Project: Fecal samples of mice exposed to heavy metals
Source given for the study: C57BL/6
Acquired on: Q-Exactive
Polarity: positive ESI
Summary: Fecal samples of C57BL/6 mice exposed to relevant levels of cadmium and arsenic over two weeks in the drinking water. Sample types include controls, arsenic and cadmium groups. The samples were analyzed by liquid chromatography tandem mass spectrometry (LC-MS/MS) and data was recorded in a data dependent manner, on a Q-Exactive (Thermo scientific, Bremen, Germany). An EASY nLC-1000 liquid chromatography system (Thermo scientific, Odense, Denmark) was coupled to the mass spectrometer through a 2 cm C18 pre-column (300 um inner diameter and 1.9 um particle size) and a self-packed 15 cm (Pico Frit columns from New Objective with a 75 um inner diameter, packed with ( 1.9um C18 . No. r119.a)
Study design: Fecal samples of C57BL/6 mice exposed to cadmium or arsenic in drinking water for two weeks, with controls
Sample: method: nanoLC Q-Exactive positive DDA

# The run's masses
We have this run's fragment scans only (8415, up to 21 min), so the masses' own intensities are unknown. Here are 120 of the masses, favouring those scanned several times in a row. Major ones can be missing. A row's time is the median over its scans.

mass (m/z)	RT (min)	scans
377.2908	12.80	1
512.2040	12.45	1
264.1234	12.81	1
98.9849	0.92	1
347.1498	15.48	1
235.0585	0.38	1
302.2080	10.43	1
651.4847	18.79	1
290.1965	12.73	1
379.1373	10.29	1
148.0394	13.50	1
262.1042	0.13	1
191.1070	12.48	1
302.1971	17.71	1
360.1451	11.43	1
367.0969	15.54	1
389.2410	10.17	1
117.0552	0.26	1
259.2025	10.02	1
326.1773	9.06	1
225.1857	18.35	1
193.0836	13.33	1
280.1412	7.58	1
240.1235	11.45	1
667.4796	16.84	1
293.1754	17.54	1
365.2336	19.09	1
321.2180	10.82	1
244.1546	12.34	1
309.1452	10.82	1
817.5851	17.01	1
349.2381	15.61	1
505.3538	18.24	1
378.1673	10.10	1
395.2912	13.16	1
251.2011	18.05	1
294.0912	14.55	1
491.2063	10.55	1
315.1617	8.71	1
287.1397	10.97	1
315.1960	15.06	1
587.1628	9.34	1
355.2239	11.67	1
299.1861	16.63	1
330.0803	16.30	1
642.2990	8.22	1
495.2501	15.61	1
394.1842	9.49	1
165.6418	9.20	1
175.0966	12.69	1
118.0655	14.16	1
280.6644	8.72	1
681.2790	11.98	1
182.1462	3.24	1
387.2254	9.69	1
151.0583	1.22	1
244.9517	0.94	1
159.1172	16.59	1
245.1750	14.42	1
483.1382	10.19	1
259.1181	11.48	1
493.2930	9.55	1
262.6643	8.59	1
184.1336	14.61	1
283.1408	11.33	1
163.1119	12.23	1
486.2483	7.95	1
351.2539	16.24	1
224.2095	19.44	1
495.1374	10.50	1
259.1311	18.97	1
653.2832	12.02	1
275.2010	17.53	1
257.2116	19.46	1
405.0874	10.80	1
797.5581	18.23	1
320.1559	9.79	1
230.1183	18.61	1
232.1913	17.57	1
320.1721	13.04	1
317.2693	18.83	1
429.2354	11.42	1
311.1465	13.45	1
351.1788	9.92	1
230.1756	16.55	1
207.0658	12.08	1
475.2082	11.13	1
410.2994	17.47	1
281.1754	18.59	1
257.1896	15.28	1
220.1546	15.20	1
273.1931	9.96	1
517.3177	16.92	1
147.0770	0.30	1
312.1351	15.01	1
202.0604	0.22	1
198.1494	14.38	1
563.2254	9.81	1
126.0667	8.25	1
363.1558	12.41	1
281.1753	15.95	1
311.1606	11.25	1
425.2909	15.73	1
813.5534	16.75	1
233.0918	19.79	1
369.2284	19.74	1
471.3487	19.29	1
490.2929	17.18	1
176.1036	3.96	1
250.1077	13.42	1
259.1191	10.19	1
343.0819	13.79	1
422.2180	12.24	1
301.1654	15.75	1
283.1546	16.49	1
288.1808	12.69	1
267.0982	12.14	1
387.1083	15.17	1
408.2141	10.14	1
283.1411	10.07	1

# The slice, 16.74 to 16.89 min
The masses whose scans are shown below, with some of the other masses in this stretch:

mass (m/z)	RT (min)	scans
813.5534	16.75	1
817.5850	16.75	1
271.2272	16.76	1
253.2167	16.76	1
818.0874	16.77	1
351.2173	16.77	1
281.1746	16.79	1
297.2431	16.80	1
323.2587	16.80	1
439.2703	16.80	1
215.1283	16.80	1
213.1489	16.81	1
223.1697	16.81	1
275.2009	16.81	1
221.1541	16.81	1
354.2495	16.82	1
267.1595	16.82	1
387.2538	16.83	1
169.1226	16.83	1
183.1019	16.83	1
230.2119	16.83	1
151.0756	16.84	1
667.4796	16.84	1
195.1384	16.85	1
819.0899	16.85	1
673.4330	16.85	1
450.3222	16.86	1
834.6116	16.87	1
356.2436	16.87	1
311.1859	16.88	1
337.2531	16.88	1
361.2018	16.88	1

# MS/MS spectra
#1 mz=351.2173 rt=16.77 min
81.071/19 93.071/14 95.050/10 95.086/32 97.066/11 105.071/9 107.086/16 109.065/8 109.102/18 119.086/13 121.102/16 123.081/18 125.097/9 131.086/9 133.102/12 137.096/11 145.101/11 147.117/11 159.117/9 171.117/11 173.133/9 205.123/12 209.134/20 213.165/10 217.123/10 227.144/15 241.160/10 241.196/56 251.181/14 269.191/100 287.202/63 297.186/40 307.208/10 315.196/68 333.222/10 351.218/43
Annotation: Fragment formulas: 315.196 C20H27O3+, 269.191 C19H25O+. Ion C20H31O5+, likely [M+H]+ of C20H30O5; structure open.

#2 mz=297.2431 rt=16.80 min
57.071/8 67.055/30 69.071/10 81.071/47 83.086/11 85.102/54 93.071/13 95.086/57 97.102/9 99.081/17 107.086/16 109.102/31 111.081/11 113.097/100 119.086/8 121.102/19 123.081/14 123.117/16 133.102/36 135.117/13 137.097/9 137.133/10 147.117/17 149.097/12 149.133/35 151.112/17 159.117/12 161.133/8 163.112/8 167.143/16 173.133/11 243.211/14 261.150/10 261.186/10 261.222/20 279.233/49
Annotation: Fragment formulas: 113.097 C7H13O+, 95.086 C7H11+, 85.102 C6H13+. Ion formula C18H33O3+; adduct and structure open.

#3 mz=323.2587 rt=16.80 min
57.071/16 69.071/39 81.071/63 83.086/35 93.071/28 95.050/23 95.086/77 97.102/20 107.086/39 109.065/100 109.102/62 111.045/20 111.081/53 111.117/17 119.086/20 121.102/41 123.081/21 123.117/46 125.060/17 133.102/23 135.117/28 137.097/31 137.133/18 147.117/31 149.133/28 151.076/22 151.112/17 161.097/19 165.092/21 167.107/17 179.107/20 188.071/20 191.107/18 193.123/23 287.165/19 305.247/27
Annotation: Fragment formulas: 109.102 C8H13+, 109.065 C7H9O+, 95.086 C7H11+, 81.071 C6H9+. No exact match. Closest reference: FA 20:4 ([M+H]+ 305.2475), shifted by +18.0106 (+H2O). That gives C20H35O3+. The formula is firmer than the structure.

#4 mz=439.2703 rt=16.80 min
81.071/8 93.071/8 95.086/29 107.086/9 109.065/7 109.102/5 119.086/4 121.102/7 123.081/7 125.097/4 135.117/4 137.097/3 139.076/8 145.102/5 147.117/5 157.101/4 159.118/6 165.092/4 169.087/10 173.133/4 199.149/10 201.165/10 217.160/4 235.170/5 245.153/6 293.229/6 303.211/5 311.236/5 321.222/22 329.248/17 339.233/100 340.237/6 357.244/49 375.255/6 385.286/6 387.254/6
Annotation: Assigned ions: 357.244 C23H33O3+, 339.233 C23H31O2+, 321.222 C23H29O+, 95.086 C7H11+. Ion C24H39O7+, likely [M+H]+ of C24H38O7; structure open.

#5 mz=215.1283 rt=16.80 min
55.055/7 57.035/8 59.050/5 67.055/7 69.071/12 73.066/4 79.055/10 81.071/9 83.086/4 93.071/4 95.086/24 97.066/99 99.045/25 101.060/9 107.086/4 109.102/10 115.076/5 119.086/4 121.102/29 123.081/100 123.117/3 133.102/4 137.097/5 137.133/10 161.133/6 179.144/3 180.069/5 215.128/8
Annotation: Fragments: 123.081 C8H11O+, 97.066 C6H9O+. Ion C11H19O4+, likely [M+H]+ of C11H18O4; structure open.

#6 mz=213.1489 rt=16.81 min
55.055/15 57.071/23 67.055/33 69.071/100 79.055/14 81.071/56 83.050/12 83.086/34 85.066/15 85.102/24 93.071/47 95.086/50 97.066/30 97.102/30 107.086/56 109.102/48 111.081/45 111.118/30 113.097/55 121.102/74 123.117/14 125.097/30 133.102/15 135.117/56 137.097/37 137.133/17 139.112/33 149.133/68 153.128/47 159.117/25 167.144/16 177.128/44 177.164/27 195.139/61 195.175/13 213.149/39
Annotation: Fragments: 149.133 C11H17+, 121.102 C9H13+, 69.071 C5H9+. Ion formula C12H21O3+; adduct and structure open.

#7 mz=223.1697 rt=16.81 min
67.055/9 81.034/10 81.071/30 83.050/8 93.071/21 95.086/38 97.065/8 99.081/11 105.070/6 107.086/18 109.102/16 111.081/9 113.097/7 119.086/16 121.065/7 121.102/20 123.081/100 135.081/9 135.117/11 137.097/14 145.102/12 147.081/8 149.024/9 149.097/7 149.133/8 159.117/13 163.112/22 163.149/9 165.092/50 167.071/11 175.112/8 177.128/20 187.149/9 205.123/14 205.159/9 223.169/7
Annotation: Fragment formulas: 165.092 C10H13O2+, 123.081 C8H11O+. Ion formula C14H23O2+; adduct and structure open.

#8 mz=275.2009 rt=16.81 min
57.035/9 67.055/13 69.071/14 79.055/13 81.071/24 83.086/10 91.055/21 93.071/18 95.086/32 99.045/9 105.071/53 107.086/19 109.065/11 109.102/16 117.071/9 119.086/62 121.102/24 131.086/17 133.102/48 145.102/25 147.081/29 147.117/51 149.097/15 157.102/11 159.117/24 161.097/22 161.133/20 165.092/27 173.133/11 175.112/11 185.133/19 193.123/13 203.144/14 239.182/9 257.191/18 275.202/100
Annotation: Fragments: 147.117 C11H15+, 119.086 C9H11+, 105.071 C8H9+. Ion formula C18H27O2+; adduct and structure open. Likely class: Fatty Acyls.

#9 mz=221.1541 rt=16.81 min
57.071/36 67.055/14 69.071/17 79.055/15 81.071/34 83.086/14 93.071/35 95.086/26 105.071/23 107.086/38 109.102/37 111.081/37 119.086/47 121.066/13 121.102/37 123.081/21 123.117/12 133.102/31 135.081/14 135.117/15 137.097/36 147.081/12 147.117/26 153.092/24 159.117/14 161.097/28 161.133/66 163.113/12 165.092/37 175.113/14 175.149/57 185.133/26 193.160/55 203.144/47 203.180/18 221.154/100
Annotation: Peaks explained: 175.149 C13H19+, 161.133 C12H17+. Ion formula C14H21O2+; adduct and structure open.

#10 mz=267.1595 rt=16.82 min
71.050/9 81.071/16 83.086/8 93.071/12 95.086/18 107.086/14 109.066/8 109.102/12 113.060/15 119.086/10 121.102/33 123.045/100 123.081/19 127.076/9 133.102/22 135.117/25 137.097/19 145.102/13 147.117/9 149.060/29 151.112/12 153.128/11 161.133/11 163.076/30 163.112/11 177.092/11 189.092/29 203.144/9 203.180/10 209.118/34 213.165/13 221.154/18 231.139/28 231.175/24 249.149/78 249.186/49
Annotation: Fragments: 249.149 C15H21O3+, 209.118 C12H17O3+, 123.045 C7H7O2+, 121.102 C9H13+. Ion C15H23O4+, likely [M+H]+ of C15H22O4; structure open.
Ranked candidates for C15H22O4 [M+H]+:
  0.11 O=C(O)CCCCCCCCc1ccc(O)c(O)c1
  0.03 O=C(O)CCCCCCCCc1cc(O)cc(O)c1 (in silico)
  0.86 other

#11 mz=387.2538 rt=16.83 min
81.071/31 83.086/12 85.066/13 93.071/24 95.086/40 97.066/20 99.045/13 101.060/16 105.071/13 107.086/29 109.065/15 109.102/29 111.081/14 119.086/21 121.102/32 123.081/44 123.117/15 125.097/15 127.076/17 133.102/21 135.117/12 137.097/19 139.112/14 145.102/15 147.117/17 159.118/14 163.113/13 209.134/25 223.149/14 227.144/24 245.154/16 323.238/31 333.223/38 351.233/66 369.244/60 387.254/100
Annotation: Peaks explained: 369.244 C24H33O3+, 351.233 C24H31O2+, 123.081 C8H11O+. Ion formula C24H35O4+; adduct and structure open. Likely class: Steroids and steroid derivatives.

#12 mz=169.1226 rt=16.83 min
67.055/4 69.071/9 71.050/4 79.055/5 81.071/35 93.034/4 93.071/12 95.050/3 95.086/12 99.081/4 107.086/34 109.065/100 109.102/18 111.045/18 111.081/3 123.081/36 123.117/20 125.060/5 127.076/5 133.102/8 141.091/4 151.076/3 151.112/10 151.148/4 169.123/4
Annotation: Fragment formulas: 123.081 C8H11O+, 109.065 C7H9O+, 107.086 C8H11+, 81.071 C6H9+. Ion formula C10H17O2+; adduct and structure open.

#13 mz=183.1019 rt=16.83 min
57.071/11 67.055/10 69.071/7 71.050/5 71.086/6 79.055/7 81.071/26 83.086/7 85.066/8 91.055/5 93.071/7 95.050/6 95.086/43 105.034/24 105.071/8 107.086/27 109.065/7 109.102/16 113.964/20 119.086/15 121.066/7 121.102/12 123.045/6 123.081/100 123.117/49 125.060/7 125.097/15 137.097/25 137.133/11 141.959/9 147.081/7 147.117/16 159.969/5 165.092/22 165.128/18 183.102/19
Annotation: Assigned product ions: 123.081 C8H11O+, 95.086 C7H11+. Ion C10H15O3+, likely [M+H]+ of C10H14O3; structure open.

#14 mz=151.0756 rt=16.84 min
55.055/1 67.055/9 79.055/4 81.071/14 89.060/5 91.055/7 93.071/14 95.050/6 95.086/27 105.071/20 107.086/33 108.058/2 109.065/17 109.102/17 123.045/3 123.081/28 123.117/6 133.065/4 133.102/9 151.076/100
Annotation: Fragments: 123.081 C8H11O+, 107.086 C8H11+, 95.086 C7H11+. Ion formula C9H11O2+; adduct and structure open.

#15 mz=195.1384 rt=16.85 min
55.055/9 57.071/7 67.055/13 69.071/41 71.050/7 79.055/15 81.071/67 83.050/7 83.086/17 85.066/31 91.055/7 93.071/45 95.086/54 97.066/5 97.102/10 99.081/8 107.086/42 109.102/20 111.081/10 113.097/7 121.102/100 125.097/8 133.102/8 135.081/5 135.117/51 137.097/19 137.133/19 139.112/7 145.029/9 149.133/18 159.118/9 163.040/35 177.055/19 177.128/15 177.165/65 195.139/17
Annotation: Ion formula C12H19O2+; adduct and structure open.

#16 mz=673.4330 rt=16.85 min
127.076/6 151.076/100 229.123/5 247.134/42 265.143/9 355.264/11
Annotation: Peaks explained: 247.134 C15H19O3+, 151.076 C9H11O2+. Best ion formula, uncertain: C39H61O9+.

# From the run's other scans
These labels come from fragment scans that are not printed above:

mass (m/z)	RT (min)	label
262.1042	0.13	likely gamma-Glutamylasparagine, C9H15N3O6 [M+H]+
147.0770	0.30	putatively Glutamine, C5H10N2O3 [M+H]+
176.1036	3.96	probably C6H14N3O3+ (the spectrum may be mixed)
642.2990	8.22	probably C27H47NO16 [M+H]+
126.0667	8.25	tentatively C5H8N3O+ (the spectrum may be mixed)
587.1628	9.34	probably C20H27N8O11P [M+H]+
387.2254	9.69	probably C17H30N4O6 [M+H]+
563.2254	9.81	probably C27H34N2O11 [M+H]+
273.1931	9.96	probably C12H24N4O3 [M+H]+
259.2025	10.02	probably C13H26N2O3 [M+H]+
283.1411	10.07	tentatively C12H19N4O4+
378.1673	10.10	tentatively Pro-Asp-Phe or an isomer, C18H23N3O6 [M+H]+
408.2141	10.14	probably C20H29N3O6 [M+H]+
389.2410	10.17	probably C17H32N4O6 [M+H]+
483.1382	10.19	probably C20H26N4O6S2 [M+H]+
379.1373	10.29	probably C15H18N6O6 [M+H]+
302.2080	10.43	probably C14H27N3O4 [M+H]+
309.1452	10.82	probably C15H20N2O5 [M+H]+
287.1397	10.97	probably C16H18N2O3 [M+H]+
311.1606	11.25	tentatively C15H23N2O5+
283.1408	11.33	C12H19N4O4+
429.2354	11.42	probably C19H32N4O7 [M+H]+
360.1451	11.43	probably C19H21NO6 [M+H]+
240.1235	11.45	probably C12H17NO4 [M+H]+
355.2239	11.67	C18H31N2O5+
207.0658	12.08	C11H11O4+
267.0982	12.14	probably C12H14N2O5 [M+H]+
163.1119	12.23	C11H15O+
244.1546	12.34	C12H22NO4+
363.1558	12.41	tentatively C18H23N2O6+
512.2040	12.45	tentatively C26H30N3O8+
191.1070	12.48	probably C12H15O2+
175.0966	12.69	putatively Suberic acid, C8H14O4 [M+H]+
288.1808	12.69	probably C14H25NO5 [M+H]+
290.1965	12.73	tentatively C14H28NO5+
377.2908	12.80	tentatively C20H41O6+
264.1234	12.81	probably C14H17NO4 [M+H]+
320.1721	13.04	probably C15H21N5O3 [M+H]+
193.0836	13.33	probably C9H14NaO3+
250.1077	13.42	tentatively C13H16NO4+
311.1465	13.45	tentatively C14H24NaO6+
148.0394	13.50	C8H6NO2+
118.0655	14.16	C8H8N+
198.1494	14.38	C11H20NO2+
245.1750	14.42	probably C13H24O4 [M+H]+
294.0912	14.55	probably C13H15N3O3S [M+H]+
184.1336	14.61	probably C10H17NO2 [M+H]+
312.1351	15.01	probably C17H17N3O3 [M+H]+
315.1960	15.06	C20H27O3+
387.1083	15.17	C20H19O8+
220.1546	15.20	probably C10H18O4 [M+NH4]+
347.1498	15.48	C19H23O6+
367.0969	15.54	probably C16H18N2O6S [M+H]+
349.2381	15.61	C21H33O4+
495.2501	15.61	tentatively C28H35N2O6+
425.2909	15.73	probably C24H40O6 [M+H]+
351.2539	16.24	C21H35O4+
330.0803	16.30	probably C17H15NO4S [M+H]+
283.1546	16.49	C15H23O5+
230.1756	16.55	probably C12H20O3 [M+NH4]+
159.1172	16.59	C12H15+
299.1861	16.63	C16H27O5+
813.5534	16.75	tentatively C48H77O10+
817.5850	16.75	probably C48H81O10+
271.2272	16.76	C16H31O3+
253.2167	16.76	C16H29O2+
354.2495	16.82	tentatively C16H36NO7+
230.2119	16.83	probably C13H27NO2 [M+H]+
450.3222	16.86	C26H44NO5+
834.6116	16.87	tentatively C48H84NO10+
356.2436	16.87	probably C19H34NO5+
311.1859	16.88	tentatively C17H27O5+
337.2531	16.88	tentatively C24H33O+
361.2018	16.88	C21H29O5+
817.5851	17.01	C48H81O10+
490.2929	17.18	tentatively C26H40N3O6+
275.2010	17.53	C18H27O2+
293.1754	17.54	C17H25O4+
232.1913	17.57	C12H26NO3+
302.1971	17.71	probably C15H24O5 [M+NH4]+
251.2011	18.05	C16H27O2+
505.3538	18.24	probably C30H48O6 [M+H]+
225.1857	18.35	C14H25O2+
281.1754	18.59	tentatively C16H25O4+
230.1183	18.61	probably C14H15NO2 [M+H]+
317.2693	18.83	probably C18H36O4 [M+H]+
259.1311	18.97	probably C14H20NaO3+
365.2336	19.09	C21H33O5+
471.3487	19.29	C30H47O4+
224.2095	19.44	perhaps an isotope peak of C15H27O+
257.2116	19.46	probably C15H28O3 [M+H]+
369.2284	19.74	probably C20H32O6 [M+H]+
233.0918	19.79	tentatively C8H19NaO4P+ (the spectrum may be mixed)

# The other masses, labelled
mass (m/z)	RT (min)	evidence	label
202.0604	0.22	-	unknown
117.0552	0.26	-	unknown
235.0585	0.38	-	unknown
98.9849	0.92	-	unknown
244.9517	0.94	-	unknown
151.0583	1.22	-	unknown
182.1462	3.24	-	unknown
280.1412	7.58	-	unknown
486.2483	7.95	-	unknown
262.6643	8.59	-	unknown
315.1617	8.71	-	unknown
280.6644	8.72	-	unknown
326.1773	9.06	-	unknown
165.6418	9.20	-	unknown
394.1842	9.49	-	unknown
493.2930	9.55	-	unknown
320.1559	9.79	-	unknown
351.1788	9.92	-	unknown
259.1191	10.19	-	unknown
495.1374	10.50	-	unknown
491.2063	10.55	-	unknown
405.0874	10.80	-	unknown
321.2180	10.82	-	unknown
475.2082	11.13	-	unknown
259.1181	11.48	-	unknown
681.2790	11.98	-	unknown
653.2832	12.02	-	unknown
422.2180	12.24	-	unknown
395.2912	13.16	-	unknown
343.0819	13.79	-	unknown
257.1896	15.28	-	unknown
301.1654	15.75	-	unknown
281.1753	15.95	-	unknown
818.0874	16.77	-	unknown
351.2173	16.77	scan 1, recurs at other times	probably C20H30O5 [M+H]+ (perhaps background, or a peak's tail)
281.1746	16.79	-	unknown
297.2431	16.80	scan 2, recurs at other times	C18H33O3+ (perhaps background, or a peak's tail)
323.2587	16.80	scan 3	C20H35O3+
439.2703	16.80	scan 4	probably C24H38O7 [M+H]+
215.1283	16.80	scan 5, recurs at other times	probably C11H18O4 [M+H]+ (perhaps background, or a peak's tail)
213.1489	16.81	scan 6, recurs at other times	C12H21O3+ (perhaps background, or a peak's tail)
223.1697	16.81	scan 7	C14H23O2+
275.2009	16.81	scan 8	C18H27O2+
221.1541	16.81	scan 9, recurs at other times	C14H21O2+ (perhaps background, or a peak's tail)
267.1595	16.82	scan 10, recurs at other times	probably C15H22O4 [M+H]+ (perhaps background, or a peak's tail)
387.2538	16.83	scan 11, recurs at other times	C24H35O4+ (perhaps background, or a peak's tail)
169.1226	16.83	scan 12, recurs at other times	C10H17O2+ (perhaps background, or a peak's tail)
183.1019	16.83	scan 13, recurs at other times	probably C10H14O3 [M+H]+ (perhaps background, or a peak's tail)
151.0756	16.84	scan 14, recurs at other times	C9H11O2+ (perhaps background, or a peak's tail)
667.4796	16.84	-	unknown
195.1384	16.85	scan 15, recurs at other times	C12H19O2+ (perhaps background, or a peak's tail)
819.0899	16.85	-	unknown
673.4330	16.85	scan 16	tentatively C39H61O9+
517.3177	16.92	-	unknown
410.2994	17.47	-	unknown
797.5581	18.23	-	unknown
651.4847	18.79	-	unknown